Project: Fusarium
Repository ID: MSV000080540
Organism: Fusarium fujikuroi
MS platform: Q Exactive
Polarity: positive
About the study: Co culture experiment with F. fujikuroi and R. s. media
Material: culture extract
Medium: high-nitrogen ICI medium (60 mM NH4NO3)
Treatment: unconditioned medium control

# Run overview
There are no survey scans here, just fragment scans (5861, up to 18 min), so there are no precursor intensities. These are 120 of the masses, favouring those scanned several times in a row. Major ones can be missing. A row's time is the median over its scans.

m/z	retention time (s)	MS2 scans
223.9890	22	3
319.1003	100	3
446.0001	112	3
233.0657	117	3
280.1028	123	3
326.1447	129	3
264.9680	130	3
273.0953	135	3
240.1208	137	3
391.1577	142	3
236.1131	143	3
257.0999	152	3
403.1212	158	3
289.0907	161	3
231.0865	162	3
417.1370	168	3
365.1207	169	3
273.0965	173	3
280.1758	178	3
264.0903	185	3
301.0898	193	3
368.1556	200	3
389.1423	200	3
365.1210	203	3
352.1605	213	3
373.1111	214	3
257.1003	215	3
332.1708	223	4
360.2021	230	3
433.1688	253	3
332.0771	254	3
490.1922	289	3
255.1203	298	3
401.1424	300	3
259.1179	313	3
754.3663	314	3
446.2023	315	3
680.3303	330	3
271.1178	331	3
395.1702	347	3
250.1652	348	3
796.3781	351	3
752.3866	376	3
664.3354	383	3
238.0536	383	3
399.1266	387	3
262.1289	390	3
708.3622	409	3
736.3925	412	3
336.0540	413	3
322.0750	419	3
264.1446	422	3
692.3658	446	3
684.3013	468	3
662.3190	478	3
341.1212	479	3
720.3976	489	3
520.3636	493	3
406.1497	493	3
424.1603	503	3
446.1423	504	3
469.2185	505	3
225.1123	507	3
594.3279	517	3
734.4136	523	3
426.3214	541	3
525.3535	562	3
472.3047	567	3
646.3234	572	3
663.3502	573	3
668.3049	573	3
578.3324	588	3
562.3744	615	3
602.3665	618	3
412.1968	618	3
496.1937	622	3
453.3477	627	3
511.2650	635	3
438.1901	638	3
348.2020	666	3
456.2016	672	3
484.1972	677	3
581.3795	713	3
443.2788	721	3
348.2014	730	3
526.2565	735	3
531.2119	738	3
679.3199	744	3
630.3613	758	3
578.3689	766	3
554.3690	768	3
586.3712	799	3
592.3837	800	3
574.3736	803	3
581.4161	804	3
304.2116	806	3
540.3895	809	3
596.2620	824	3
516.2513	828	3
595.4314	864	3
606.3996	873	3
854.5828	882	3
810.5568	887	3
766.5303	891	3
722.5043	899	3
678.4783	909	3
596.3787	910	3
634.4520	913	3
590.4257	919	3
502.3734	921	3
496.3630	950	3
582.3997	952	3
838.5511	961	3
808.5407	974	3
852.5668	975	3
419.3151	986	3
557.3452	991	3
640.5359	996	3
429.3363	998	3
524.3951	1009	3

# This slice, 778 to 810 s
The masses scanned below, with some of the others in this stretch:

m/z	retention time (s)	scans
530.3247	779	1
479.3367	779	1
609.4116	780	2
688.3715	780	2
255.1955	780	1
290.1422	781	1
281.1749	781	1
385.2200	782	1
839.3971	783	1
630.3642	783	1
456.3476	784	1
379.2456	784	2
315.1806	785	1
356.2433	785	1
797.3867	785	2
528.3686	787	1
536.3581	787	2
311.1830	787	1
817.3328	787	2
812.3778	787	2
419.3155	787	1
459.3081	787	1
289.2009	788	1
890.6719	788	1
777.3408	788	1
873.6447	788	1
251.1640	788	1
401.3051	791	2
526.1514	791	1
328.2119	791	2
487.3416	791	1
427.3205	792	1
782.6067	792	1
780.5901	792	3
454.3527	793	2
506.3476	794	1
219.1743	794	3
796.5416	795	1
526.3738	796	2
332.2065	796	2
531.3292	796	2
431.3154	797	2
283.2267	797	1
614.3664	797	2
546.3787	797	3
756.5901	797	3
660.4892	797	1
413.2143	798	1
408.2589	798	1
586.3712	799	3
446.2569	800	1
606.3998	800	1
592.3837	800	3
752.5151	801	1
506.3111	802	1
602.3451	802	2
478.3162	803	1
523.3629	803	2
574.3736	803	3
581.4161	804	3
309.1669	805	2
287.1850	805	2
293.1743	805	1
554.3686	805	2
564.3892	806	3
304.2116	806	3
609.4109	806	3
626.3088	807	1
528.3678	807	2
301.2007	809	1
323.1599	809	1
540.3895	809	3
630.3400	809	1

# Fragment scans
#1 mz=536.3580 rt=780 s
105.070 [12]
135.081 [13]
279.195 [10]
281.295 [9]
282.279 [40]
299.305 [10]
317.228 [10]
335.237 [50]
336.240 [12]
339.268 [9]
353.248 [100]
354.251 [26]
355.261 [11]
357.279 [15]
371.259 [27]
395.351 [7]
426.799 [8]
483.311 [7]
Ion formula probably C30H50NO7+.

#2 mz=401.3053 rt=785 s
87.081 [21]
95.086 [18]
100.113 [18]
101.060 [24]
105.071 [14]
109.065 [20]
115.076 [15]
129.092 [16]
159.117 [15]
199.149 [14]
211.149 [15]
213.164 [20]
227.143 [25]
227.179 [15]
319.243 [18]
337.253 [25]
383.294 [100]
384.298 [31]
[M+H-2H2O]+ of C26H44O5; probably CCOC(=O)CCC(C)C1CCC2C3C(O)CC4CC(O)CCC4(C)C3CC(O)C12C or a near isomer. Class: Steroids and steroid derivatives.
Peak formulas, by exact mass:
- m/z 383.294 C26H39O2+ loss of H2O
- m/z 337.253 C24H33O+
- m/z 319.243 C24H31+
- m/z 227.143 C16H19O+ loss of C10H22O2
- m/z 213.164 C16H21+ loss of C10H20O3
- m/z 211.149 C16H19+ loss of C10H22O3
- m/z 199.149 C15H19+
- m/z 159.117 C12H15+
- m/z 129.092 C7H13O2+
- m/z 115.076 C6H11O2+
- m/z 109.065 C7H9O+
- m/z 105.071 C8H9+
- m/z 101.060 C5H9O2+
- m/z 95.086 C7H11+
- m/z 87.081 C5H11O+
Ranked candidates for C26H44O5 [M+H-2H2O]+:
- CCOC(=O)CCC(C)C1CCC2C3C(O)CC4CC(O)CCC4(C)C3CC(O)C12C, p=0.45
- CCOC(=O)CCC(C)C1CCC2C3C(O)C(O)C4CC(O)CCC4(C)C3CCC12C, p=0.04
- CCOC1CCC2(C)C(C1)CC(O)C1C2CC(O)C2(C)C(C(C)CCC(=O)O)CCC12, p=0.04
- CC(CCC(=O)OCCO)C1CCC2C3C(O)CC4CCCCC4(C)C3CC(O)C12C (in silico), p=0.03
- none of these, p=0.44

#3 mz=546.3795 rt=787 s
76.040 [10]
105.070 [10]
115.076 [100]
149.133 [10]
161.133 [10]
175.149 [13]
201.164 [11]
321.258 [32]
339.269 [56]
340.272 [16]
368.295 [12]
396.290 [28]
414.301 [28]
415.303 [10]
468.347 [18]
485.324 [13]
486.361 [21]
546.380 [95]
Ion formula probably C32H52NO6+.
Peak formulas, by exact mass:
- m/z 546.380 C32H52NO6+ precursor
- m/z 486.361 C30H48NO4+ loss of C2H4O2
- m/z 468.347 C30H46NO3+ loss of C2H6O3
- m/z 414.301 C26H40NO3+ loss of C6H12O3
- m/z 396.290 C26H38NO2+ loss of C6H14O4
- m/z 368.295 C25H38NO+ loss of C7H14O5
- m/z 339.269 C24H35O+
- m/z 321.258 C24H33+
- m/z 201.164 C15H21+
- m/z 175.149 C13H19+
- m/z 161.133 C12H17+
- m/z 149.133 C11H17+
- m/z 115.076 C6H11O2+
- m/z 105.070 C8H9+
- m/z 76.040 C2H6NO2+

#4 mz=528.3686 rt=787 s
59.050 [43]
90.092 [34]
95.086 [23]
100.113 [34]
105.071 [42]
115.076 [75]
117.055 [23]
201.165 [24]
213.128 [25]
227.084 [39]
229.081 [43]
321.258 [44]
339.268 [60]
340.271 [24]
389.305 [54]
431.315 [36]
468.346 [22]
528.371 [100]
Ion formula probably C32H50NO5+. Another ion of the same compound would help confirm this.
Peak formulas, by exact mass:
- m/z 528.371 C32H50NO5+ precursor
- m/z 431.315 C27H43O4+ loss of C5H7NO
- m/z 389.305 C25H41O3+ loss of C7H9NO2
- m/z 339.268 C24H35O+ loss of C8H15NO4
- m/z 321.258 C24H33+
- m/z 213.128 C15H17O+
- m/z 201.165 C15H21+
- m/z 117.055 C5H9O3+
- m/z 115.076 C6H11O2+
- m/z 105.071 C8H9+
- m/z 100.113 C6H14N+
- m/z 95.086 C7H11+
- m/z 90.092 C4H12NO+

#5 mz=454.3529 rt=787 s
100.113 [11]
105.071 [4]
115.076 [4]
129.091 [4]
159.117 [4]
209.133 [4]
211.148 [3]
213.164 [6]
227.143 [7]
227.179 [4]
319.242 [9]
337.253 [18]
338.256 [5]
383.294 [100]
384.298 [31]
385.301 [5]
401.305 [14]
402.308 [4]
Comes out with scan 2, and together they fit one molecule, C26H44O5, as [M+H-2H2O]+ there and [M+NH4]+ here. [M+NH4]+ of C26H44O5; probably CCOC(=O)CCC(C)C1CCC2C3C(O)CC4CC(O)CCC4(C)C3CC(O)C12C or a near isomer. Class: Steroids and steroid derivatives.
Peak formulas, by exact mass:
- m/z 401.305 C26H41O3+ loss of 2 H2O + NH3
- m/z 383.294 C26H39O2+
- m/z 337.253 C24H33O+
- m/z 227.143 C16H19O+
- m/z 213.164 C16H21+
- m/z 159.117 C12H15+
- m/z 115.076 C6H11O2+
- m/z 105.071 C8H9+
Ranked candidates for C26H44O5 [M+NH4]+:
- CCOC(=O)CCC(C)C1CCC2C3C(O)CC4CC(O)CCC4(C)C3CC(O)C12C, p=0.47
- CCOC(=O)CCC(C)C1CCC2C3C(O)C(O)C4CC(O)CCC4(C)C3CCC12C, p=0.05
- CCC1C(O)C2C(CCC3(C)C2CC(O)C3C(C)CCC(=O)O)C2(C)CCC(O)CC12, p=0.04
- CCC1(O)CC2CC(O)CCC2(C)C2CC(O)C3(C)C(C(C)CCC(=O)O)CCC3C21, p=0.04
- none of these, p=0.40

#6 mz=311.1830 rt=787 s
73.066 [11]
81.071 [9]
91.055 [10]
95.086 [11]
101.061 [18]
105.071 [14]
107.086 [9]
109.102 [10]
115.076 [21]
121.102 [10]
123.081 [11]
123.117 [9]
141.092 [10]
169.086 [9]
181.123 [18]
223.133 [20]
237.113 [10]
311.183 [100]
Ion formula probably C15H28NaO5+. Another ion of the same compound would help confirm this.
Peak formulas, by exact mass:
- m/z 311.183 C15H28NaO5+ precursor
- m/z 223.133 C13H19O3+
- m/z 181.123 C11H17O2+
- m/z 169.086 C9H13O3+
- m/z 141.092 C8H13O2+ loss of C7H15NaO3
- m/z 123.117 C9H15+ loss of C6H13NaO5
- m/z 123.081 C8H11O+
- m/z 121.102 C9H13+
- m/z 115.076 C6H11O2+ loss of C9H17NaO3
- m/z 109.102 C8H13+
- m/z 107.086 C8H11+
- m/z 105.071 C8H9+
- m/z 101.061 C5H9O2+
- m/z 95.086 C7H11+
- m/z 91.055 C7H7+
- m/z 81.071 C6H9+
- m/z 73.066 C4H9O+

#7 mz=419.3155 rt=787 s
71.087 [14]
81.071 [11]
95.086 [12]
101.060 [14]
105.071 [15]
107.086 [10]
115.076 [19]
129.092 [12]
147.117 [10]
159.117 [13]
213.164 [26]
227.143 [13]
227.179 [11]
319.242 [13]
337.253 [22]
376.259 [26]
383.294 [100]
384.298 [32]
Appears at about the same time as scan 2, and together they fit one molecule, C26H44O5, as [M+H-2H2O]+ there and [M+H-H2O]+ here. [M+H-H2O]+ of C26H44O5; probably CCOC(=O)CCC(C)C1CCC2C3C(O)CC4CC(O)CCC4(C)C3CC(O)C12C or a near isomer. Class: Steroids and steroid derivatives.
Peak formulas, by exact mass:
- m/z 383.294 C26H39O2+ loss of 2 H2O
- m/z 337.253 C24H33O+
- m/z 319.242 C24H31+
- m/z 227.179 C17H23+ loss of C9H20O4
- m/z 227.143 C16H19O+
- m/z 213.164 C16H21+
- m/z 159.117 C12H15+
- m/z 147.117 C11H15+
- m/z 129.092 C7H13O2+
- m/z 115.076 C6H11O2+
- m/z 107.086 C8H11+
- m/z 105.071 C8H9+
- m/z 101.060 C5H9O2+
- m/z 95.086 C7H11+
- m/z 81.071 C6H9+
- m/z 71.087 C5H11+
Ranked candidates for C26H44O5 [M+H-H2O]+:
- CCOC(=O)CCC(C)C1CCC2C3C(O)CC4CC(O)CCC4(C)C3CC(O)C12C, p=0.15
- COC(=O)CCC(C)C1CCC2C3C(O)CC4CC(OC)CCC4(C)C3CC(O)C12C, p=0.03
- none of these, p=0.82

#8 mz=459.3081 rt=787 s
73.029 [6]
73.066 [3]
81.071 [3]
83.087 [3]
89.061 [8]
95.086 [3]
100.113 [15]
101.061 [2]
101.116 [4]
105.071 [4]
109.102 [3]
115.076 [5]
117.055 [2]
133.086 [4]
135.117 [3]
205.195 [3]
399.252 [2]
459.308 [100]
Composition C26H44NaO5+; not identified further. Class: Steroids and steroid derivatives. Another ion of the same compound would help confirm this.
Peak formulas, by exact mass:
- m/z 459.308 C26H44NaO5+ precursor
- m/z 399.252 C23H36NaO4+ loss of C3H8O
- m/z 205.195 C15H25+
- m/z 135.117 C10H15+
- m/z 117.055 C5H9O3+
- m/z 115.076 C6H11O2+
- m/z 109.102 C8H13+
- m/z 105.071 C8H9+
- m/z 101.061 C5H9O2+
- m/z 95.086 C7H11+
- m/z 83.087 C6H11+
- m/z 81.071 C6H9+
- m/z 73.066 C4H9O+
- m/z 73.029 C3H5O2+

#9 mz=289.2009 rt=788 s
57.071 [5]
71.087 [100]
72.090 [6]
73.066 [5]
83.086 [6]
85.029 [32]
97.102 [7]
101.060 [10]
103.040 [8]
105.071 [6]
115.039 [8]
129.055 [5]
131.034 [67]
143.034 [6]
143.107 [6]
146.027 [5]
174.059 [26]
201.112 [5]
Ion C15H29O5+, likely [M+H]+ of C15H28O5; structure open.
Peak formulas, by exact mass:
- m/z 201.112 C10H17O4+ loss of C5H12O
- m/z 143.107 C8H15O2+ loss of C7H14O3
- m/z 143.034 C6H7O4+
- m/z 131.034 C5H7O4+ loss of C10H22O
- m/z 129.055 C6H9O3+ loss of C9H20O2
- m/z 115.039 C5H7O3+ loss of C10H22O2
- m/z 105.071 C8H9+
- m/z 103.040 C4H7O3+ loss of C11H22O2
- m/z 101.060 C5H9O2+ loss of C10H20O3
- m/z 97.102 C7H13+ loss of C8H16O5
- m/z 85.029 C4H5O2+
- m/z 83.086 C6H11+
- m/z 73.066 C4H9O+
- m/z 71.087 C5H11+
- m/z 57.071 C4H9+

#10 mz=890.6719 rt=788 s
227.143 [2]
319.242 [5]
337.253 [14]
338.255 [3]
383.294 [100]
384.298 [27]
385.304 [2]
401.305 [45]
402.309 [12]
Comes out with scan 2, and the two masses fit one molecule, C26H44O5, as [M+H-2H2O]+ there and [2M+NH4]+ here. [2M+NH4]+ of C26H44O5; probably CCOC(=O)CCC(C)C1CCC2C3C(O)CC4CC(O)CCC4(C)C3CC(O)C12C or a near isomer. Class: Steroids and steroid derivatives. Another ion of the same compound would help confirm this.
Peak formulas, by exact mass:
- m/z 401.305 C26H41O3+
- m/z 383.294 C26H39O2+
- m/z 337.253 C24H33O+
- m/z 319.242 C24H31+

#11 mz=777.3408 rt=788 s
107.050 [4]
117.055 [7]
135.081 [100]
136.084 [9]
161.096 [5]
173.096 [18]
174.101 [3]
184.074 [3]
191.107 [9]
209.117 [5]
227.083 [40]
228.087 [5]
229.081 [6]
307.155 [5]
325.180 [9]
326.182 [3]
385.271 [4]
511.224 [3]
Small ions: 135.081 C9H11O+, 117.055 C5H9O3+. Formula: undetermined. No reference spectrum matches.

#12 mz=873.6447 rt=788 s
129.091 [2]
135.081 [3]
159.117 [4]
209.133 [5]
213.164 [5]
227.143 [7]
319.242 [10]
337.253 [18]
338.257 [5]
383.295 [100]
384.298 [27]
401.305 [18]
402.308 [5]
Appears at about the same time as scan 2, and the two masses fit one molecule, C26H44O5, as [M+H-2H2O]+ there and [2M+H]+ here. So this ion is probably C52H89O10+.
Peak formulas, by exact mass:
- m/z 401.305 C26H41O3+
- m/z 383.295 C26H39O2+
- m/z 337.253 C24H33O+
- m/z 319.242 C24H31+
- m/z 227.143 C16H19O+
- m/z 213.164 C16H21+
- m/z 209.133 C16H17+

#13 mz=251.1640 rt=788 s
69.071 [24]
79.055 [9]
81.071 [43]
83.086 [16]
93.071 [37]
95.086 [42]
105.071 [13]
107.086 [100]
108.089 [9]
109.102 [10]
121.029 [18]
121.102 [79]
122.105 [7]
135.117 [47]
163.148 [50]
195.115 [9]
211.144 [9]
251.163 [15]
Ion C15H23O3+, likely [M+H]+ of C15H22O3; structure open.
Peak formulas, by exact mass:
- m/z 251.163 C15H23O3+ precursor
- m/z 163.148 C12H19+ loss of C3H4O3
- m/z 135.117 C10H15+ loss of C5H8O3
- m/z 121.102 C9H13+ loss of C6H10O3
- m/z 121.029 C7H5O2+ loss of C8H18O
- m/z 109.102 C8H13+ loss of C7H10O3
- m/z 107.086 C8H11+ loss of C7H12O3
- m/z 105.071 C8H9+ loss of C7H14O3
- m/z 95.086 C7H11+ loss of C8H12O3
- m/z 93.071 C7H9+ loss of C8H14O3
- m/z 83.086 C6H11+ loss of C9H12O3
- m/z 81.071 C6H9+ loss of C9H14O3
- m/z 79.055 C6H7+ loss of C9H16O3
- m/z 69.071 C5H9+ loss of C10H14O3

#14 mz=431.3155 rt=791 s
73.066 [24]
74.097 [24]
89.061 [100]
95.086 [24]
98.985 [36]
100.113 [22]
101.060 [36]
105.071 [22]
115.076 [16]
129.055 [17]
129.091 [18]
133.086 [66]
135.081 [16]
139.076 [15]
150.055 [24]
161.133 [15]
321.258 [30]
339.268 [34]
Ion formula probably C27H43O4+.
Peak formulas, by exact mass:
- m/z 339.268 C24H35O+ loss of C3H8O3
- m/z 321.258 C24H33+
- m/z 161.133 C12H17+
- m/z 139.076 C8H11O2+
- m/z 135.081 C9H11O+
- m/z 129.091 C7H13O2+
- m/z 129.055 C6H9O3+
- m/z 115.076 C6H11O2+
- m/z 105.071 C8H9+
- m/z 101.060 C5H9O2+
- m/z 95.086 C7H11+
- m/z 73.066 C4H9O+

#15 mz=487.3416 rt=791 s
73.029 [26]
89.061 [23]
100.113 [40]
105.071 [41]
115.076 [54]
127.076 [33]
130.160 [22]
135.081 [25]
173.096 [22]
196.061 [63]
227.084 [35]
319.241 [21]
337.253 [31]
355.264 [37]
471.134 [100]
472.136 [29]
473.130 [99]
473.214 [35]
Ion formula probably C30H47O5+.

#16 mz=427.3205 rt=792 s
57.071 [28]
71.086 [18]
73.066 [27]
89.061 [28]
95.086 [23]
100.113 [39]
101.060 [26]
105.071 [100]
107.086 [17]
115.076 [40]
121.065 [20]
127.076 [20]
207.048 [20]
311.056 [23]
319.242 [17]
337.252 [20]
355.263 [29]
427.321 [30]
Ion formula probably C28H43O3+.
Peak formulas, by exact mass:
- m/z 427.321 C28H43O3+ precursor
- m/z 355.263 C24H35O2+ loss of C4H8O
- m/z 127.076 C7H11O2+
- m/z 121.065 C8H9O+
- m/z 115.076 C6H11O2+
- m/z 107.086 C8H11+
- m/z 105.071 C8H9+
- m/z 101.060 C5H9O2+
- m/z 95.086 C7H11+
- m/z 73.066 C4H9O+
- m/z 71.086 C5H11+
- m/z 57.071 C4H9+

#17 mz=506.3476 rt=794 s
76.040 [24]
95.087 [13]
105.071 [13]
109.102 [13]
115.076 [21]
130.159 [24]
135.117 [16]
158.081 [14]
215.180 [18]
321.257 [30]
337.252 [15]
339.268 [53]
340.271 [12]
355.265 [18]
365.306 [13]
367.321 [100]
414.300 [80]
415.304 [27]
Ion C29H48NO6+, likely [M+H]+ of C29H47NO6; structure open. Class: Steroids and steroid derivatives.
Peak formulas, by exact mass:
- m/z 414.300 C26H40NO3+ loss of C3H8O3
- m/z 367.321 C23H43O3+ loss of C6H5NO3
- m/z 365.306 C23H41O3+ loss of C6H7NO3
- m/z 355.265 C24H35O2+ loss of C5H13NO4
- m/z 339.268 C24H35O+ loss of C5H13NO5
- m/z 215.180 C16H23+
- m/z 158.081 C7H12NO3+
- m/z 135.117 C10H15+
- m/z 130.159 C8H20N+
- m/z 115.076 C6H11O2+
- m/z 109.102 C8H13+
- m/z 105.071 C8H9+
- m/z 95.087 C7H11+
- m/z 76.040 C2H6NO2+
Ranked candidates for C29H47NO6 [M+H]+:
- CCC(=O)OC1CC2C(CCC3CC(O)CCC32C)C2CCC(C(C)CCC(=O)NCC(=O)O)C12C, p=0.08
- CCC(=O)OC1CCC2(C)C(CCC3C2CC(O)C2(C)C(C(C)CCC(=O)NCC(=O)O)CCC32)C1 (in silico), p=0.08
- none of these, p=0.84

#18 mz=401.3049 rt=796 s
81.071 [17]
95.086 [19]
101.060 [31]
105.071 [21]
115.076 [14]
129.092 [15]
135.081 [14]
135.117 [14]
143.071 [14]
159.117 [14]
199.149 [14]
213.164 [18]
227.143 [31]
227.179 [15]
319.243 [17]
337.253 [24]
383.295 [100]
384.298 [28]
Composition C26H41O3+; not identified further. Class: Steroids and steroid derivatives.
Peak formulas, by exact mass:
- m/z 383.295 C26H39O2+ loss of H2O
- m/z 337.253 C24H33O+
- m/z 319.243 C24H31+
- m/z 227.143 C16H19O+ loss of C10H22O2
- m/z 213.164 C16H21+ loss of C10H20O3
- m/z 199.149 C15H19+
- m/z 159.117 C12H15+
- m/z 135.117 C10H15+
- m/z 135.081 C9H11O+
- m/z 129.092 C7H13O2+
- m/z 115.076 C6H11O2+
- m/z 105.071 C8H9+
- m/z 101.060 C5H9O2+
- m/z 95.086 C7H11+
- m/z 81.071 C6H9+

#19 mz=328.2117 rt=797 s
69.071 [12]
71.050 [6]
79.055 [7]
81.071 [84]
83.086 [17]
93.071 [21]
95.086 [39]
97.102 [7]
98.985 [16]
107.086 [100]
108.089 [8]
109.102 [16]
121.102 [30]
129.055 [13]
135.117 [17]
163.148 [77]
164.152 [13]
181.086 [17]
Composition C17H30NO5+; not identified further.
Peak formulas, by exact mass:
- m/z 181.086 C10H13O3+ loss of C7H17NO2
- m/z 163.148 C12H19+ loss of C5H11NO5
- m/z 135.117 C10H15+ loss of C7H15NO5
- m/z 129.055 C6H9O3+ loss of C11H21NO2
- m/z 121.102 C9H13+
- m/z 109.102 C8H13+
- m/z 107.086 C8H11+
- m/z 97.102 C7H13+
- m/z 95.086 C7H11+
- m/z 93.071 C7H9+
- m/z 83.086 C6H11+
- m/z 81.071 C6H9+
- m/z 79.055 C6H7+
- m/z 71.050 C4H7O+
- m/z 69.071 C5H9+

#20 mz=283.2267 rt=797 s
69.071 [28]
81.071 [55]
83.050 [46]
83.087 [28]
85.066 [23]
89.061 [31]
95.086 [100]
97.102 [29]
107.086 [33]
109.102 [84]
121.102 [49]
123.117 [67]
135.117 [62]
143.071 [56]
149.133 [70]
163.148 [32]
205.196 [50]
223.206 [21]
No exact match. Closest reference: FA 16:1 ([M+H-H2O]+ 237.2213), shifted by +46.0055 (+CH2O2). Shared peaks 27, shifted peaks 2. Ion formula C17H31O3+. The formula is firmer than the structure.
Peak formulas, by exact mass:
- m/z 163.148 C12H19+ loss of C5H12O3
- m/z 149.133 C11H17+ loss of C6H14O3
- m/z 135.117 C10H15+ loss of C7H16O3
- m/z 123.117 C9H15+ loss of C8H16O3
- m/z 121.102 C9H13+ loss of C8H18O3
- m/z 109.102 C8H13+ loss of C9H18O3
- m/z 107.086 C8H11+ loss of C9H20O3
- m/z 97.102 C7H13+ loss of C10H18O3
- m/z 95.086 C7H11+ loss of C10H20O3
- m/z 85.066 C5H9O+ loss of C12H22O2
- m/z 83.087 C6H11+
- m/z 83.050 C5H7O+
- m/z 81.071 C6H9+
- m/z 69.071 C5H9+

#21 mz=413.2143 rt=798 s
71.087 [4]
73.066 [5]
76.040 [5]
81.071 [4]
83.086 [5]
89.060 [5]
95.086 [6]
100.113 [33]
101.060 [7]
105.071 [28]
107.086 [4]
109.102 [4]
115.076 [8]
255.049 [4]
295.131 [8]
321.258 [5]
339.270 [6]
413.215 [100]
Small ions: 115.076 C6H11O2+, 109.102 C8H13+, 107.086 C8H11+, 105.071 C8H9+, 101.060 C5H9O2+, 100.113 C6H14N+, 95.086 C7H11+, 89.060 C4H9O2+, 83.086 C6H11+, 81.071 C6H9+, 76.040 C2H6NO2+, 73.066 C4H9O+, 71.087 C5H11+. Formula: undetermined. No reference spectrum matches.

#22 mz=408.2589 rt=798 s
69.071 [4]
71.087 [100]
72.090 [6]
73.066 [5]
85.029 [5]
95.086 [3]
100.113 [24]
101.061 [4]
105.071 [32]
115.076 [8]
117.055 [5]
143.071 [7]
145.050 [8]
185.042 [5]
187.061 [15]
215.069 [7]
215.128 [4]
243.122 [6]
Ion formula probably C19H38NO8+.
Peak formulas, by exact mass:
- m/z 215.128 C11H19O4+ loss of C8H19NO4
- m/z 187.061 C8H11O5+
- m/z 145.050 C6H9O4+
- m/z 117.055 C5H9O3+
- m/z 115.076 C6H11O2+
- m/z 105.071 C8H9+
- m/z 101.061 C5H9O2+
- m/z 100.113 C6H14N+
- m/z 85.029 C4H5O2+
- m/z 73.066 C4H9O+
- m/z 71.087 C5H11+

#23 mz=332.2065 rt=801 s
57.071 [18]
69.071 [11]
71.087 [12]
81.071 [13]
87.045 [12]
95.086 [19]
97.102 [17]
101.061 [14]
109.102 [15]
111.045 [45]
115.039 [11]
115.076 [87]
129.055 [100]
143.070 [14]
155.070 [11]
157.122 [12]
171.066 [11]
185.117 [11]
Ion C16H30NO6+, likely [M+NH4]+ of C16H26O6; structure open.
Peak formulas, by exact mass:
- m/z 185.117 C10H17O3+ loss of C6H13NO3
- m/z 171.066 C8H11O4+ loss of C8H19NO2
- m/z 157.122 C9H17O2+ loss of C7H13NO4
- m/z 155.070 C8H11O3+ loss of C8H19NO3
- m/z 129.055 C6H9O3+
- m/z 115.076 C6H11O2+
- m/z 115.039 C5H7O3+
- m/z 111.045 C6H7O2+
- m/z 109.102 C8H13+
- m/z 101.061 C5H9O2+
- m/z 97.102 C7H13+
- m/z 95.086 C7H11+
- m/z 87.045 C4H7O2+
- m/z 81.071 C6H9+
- m/z 71.087 C5H11+
- m/z 69.071 C5H9+
- m/z 57.071 C4H9+

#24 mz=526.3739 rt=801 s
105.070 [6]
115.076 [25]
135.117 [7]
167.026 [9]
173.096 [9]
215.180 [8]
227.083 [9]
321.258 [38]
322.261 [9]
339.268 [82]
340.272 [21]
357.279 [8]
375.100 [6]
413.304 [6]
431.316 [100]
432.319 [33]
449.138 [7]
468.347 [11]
Ion formula probably C29H52NO7+. Another ion of the same compound would help confirm this.

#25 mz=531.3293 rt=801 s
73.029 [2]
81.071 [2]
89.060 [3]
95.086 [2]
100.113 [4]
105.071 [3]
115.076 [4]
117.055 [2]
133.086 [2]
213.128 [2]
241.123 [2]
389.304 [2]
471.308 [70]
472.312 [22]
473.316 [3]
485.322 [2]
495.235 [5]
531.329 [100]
Ion C29H48NaO7+, likely [M+Na]+ of C29H48O7; structure open.
Peak formulas, by exact mass:
- m/z 531.329 C29H48NaO7+ precursor
- m/z 471.308 C27H44NaO5+ loss of C2H4O2
- m/z 115.076 C6H11O2+

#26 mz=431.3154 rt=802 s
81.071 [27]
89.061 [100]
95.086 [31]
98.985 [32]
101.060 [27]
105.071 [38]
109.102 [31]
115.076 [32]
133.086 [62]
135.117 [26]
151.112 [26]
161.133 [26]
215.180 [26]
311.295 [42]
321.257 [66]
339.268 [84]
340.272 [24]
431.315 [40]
Ion formula probably C27H43O4+.
Peak formulas, by exact mass:
- m/z 431.315 C27H43O4+ precursor
- m/z 339.268 C24H35O+ loss of C3H8O3
- m/z 321.257 C24H33+
- m/z 311.295 C20H39O2+ loss of C7H4O2
- m/z 215.180 C16H23+
- m/z 161.133 C12H17+
- m/z 151.112 C10H15O+
- m/z 135.117 C10H15+
- m/z 115.076 C6H11O2+
- m/z 109.102 C8H13+
- m/z 105.071 C8H9+
- m/z 101.060 C5H9O2+
- m/z 95.086 C7H11+
- m/z 81.071 C6H9+

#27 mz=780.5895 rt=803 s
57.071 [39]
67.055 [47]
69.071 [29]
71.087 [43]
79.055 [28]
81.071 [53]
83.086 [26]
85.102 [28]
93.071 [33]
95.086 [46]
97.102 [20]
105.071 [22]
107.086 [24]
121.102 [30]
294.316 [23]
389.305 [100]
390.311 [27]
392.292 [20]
Composition C45H83NO7P+; not identified further. Class: Glycerophospholipids.
Peak formulas, by exact mass:
- m/z 392.292 C20H43NO4P+
- m/z 389.305 C25H41O3+
- m/z 294.316 C20H40N+
- m/z 121.102 C9H13+
- m/z 107.086 C8H11+
- m/z 105.071 C8H9+
- m/z 97.102 C7H13+
- m/z 95.086 C7H11+
- m/z 93.071 C7H9+
- m/z 85.102 C6H13+
- m/z 83.086 C6H11+
- m/z 81.071 C6H9+
- m/z 79.055 C6H7+
- m/z 71.087 C5H11+
- m/z 69.071 C5H9+
- m/z 67.055 C5H7+

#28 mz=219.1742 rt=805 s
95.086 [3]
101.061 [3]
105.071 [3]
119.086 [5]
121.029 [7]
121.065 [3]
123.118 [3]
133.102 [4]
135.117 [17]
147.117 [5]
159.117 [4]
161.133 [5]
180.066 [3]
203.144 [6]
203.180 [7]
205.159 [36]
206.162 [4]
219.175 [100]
Composition C15H23O+; not identified further.
Peak formulas, by exact mass:
- m/z 219.175 C15H23O+ precursor
- m/z 205.159 C14H21O+ loss of CH2
- m/z 203.144 C14H19O+ loss of CH4
- m/z 161.133 C12H17+ loss of C3H6O
- m/z 159.117 C12H15+ loss of C3H8O
- m/z 147.117 C11H15+ loss of C4H8O
- m/z 135.117 C10H15+ loss of C5H8O
- m/z 133.102 C10H13+ loss of C5H10O
- m/z 123.118 C9H15+ loss of C6H8O
- m/z 121.065 C8H9O+ loss of C7H14
- m/z 119.086 C9H11+ loss of C6H12O
- m/z 105.071 C8H9+ loss of C7H14O
- m/z 95.086 C7H11+ loss of C8H12O

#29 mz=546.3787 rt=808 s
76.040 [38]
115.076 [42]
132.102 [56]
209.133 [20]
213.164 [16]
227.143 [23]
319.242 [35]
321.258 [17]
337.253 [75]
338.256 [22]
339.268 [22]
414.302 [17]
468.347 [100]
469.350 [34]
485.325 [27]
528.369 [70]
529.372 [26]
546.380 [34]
Ion formula probably C32H52NO6+.
Peak formulas, by exact mass:
- m/z 546.380 C32H52NO6+ precursor
- m/z 528.369 C32H50NO5+ loss of H2O
- m/z 468.347 C30H46NO3+ loss of C2H6O3
- m/z 414.302 C26H40NO3+ loss of C6H12O3
- m/z 339.268 C24H35O+
- m/z 337.253 C24H33O+
- m/z 321.258 C24H33+
- m/z 227.143 C16H19O+
- m/z 213.164 C16H21+
- m/z 209.133 C16H17+
- m/z 132.102 C6H14NO2+
- m/z 115.076 C6H11O2+
- m/z 76.040 C2H6NO2+

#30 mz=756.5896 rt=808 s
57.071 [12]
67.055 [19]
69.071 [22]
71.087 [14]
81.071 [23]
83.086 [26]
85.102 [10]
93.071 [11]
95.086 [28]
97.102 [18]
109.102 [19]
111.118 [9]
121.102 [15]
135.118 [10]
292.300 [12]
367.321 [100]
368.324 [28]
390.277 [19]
Ion C43H83NO7P+, likely [M+H]+ of C43H82NO7P; structure open. Class: Glycerophospholipids.
Peak formulas, by exact mass:
- m/z 390.277 C20H41NO4P+
- m/z 367.321 C23H43O3+
- m/z 292.300 C20H38N+
- m/z 135.118 C10H15+
- m/z 121.102 C9H13+
- m/z 111.118 C8H15+
- m/z 109.102 C8H13+
- m/z 97.102 C7H13+
- m/z 95.086 C7H11+
- m/z 93.071 C7H9+
- m/z 85.102 C6H13+
- m/z 83.086 C6H11+
- m/z 81.071 C6H9+
- m/z 71.087 C5H11+
- m/z 69.071 C5H9+
- m/z 67.055 C5H7+
- m/z 57.071 C4H9+

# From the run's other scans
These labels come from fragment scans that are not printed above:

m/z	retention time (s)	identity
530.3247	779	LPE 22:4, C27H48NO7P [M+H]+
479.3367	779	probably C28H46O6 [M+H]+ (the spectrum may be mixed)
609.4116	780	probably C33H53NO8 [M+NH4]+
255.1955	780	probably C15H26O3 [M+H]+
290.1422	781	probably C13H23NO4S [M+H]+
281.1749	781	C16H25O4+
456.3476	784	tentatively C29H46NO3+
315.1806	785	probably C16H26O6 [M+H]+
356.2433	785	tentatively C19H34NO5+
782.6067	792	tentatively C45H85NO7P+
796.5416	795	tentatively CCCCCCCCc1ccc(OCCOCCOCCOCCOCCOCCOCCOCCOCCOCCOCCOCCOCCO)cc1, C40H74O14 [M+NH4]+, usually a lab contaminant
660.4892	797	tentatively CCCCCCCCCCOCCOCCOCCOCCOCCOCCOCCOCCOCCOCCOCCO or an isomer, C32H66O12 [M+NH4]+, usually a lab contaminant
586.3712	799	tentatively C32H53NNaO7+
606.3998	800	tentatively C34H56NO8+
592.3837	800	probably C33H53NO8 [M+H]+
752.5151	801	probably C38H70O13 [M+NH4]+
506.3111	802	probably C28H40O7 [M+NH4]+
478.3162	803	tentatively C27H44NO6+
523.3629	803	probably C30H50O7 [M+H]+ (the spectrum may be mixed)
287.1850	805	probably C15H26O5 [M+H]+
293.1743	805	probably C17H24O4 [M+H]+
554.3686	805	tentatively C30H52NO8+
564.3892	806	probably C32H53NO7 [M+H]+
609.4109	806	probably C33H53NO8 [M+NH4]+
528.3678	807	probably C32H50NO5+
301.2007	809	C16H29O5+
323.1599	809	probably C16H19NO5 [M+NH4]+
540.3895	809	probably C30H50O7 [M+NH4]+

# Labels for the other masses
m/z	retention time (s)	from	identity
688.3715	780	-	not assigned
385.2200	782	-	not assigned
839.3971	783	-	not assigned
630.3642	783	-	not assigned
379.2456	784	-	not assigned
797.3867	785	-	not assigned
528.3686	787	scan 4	tentatively C32H50NO5+
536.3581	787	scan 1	tentatively C30H50NO7+
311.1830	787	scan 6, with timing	probably [M+Na]+ of the molecule that gives 289.2009 (C15H28O5)
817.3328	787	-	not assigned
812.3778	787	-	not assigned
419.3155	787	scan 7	likely CCOC(=O)CCC(C)C1CCC2C3C(O)CC4CC(O)CCC4(C)C3CC(O)C12C or an isomer, C26H44O5 [M+H-H2O]+
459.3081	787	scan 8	probably C26H44NaO5+
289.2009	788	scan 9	probably C15H28O5 [M+H]+
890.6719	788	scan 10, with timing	probably [2M+NH4]+ of the molecule that gives 454.3527 (C26H44O5)
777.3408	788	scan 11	not assigned
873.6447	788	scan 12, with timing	probably [2M+H]+ of the molecule that gives 454.3527 (C26H44O5)
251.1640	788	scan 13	probably C15H22O3 [M+H]+
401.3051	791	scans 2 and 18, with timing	probably [M+H-2H2O]+ of the molecule that gives 454.3527 (C26H44O5)
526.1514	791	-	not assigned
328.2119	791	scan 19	C17H30NO5+
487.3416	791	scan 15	tentatively C30H47O5+
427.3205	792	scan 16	tentatively C28H43O3+
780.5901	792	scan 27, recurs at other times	C45H83NO7P+ (perhaps background, or a peak's tail)
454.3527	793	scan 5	likely CCOC(=O)CCC(C)C1CCC2C3C(O)CC4CC(O)CCC4(C)C3CC(O)C12C or an isomer, C26H44O5 [M+NH4]+
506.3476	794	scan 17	probably C29H47NO6 [M+H]+
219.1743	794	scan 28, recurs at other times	C15H23O+ (perhaps background, or a peak's tail)
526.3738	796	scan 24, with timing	probably [M+NH4]+ of the molecule that gives 531.3292 (C29H48O7)
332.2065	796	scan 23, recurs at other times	probably C16H26O6 [M+NH4]+ (perhaps background, or a peak's tail)
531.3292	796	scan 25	probably C29H48O7 [M+Na]+
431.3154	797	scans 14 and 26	tentatively C27H43O4+
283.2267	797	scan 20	C17H31O3+
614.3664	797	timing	probably [M+Na]+ of the molecule that gives 592.3837 (C33H53NO8)
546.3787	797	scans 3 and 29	tentatively C32H52NO6+
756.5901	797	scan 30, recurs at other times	probably C43H82NO7P [M+H]+ (perhaps background, or a peak's tail)
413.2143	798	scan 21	not assigned
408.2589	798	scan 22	tentatively C19H38NO8+
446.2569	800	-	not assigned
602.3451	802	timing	probably [M+K]+ of the molecule that gives 564.3892 (C32H53NO7)
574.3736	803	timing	probably [M+H-H2O]+ of the molecule that gives 592.3837 (C33H53NO8)
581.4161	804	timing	probably [M+NH4]+ of the molecule that gives 564.3892 (C32H53NO7)
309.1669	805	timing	probably [M+Na]+ of the molecule that gives 287.1850 (C15H26O5)
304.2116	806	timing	probably [M+NH4]+ of the molecule that gives 287.1850 (C15H26O5)
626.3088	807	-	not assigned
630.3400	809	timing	probably [M+K]+ of the molecule that gives 609.4109 (C33H53NO8)

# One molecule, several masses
- At 788 s, 2 masses probably come from one molecule, C15H28O5: 289.2009 [M+H]+ and 311.1830 [M+Na]+.
- At 793 s, 4 masses probably come from one molecule, likely CCOC(=O)CCC(C)C1CCC2C3C(O)CC4CC(O)CCC4(C)C3CC(O)C12C or an isomer (C26H44O5): 454.3527 [M+NH4]+, 401.3051 [M+H-2H2O]+, 873.6447 [2M+H]+ and 890.6719 [2M+NH4]+.
- At 796 s, 2 masses probably come from one molecule, C29H48O7: 531.3292 [M+Na]+ and 526.3738 [M+NH4]+.
- At 800 s, 3 masses probably come from one molecule, C33H53NO8: 592.3837 [M+H]+, 614.3664 [M+Na]+ and 574.3736 [M+H-H2O]+.
- At 805 s, 3 masses probably come from one molecule, C15H26O5: 287.1850 [M+H]+, 309.1669 [M+Na]+ and 304.2116 [M+NH4]+.
- At 806 s, 3 masses probably come from one molecule, C32H53NO7: 564.3892 [M+H]+, 581.4161 [M+NH4]+ and 602.3451 [M+K]+.
- At 806 s, 2 masses probably come from one molecule, C33H53NO8: 609.4109 [M+NH4]+ and 630.3400 [M+K]+.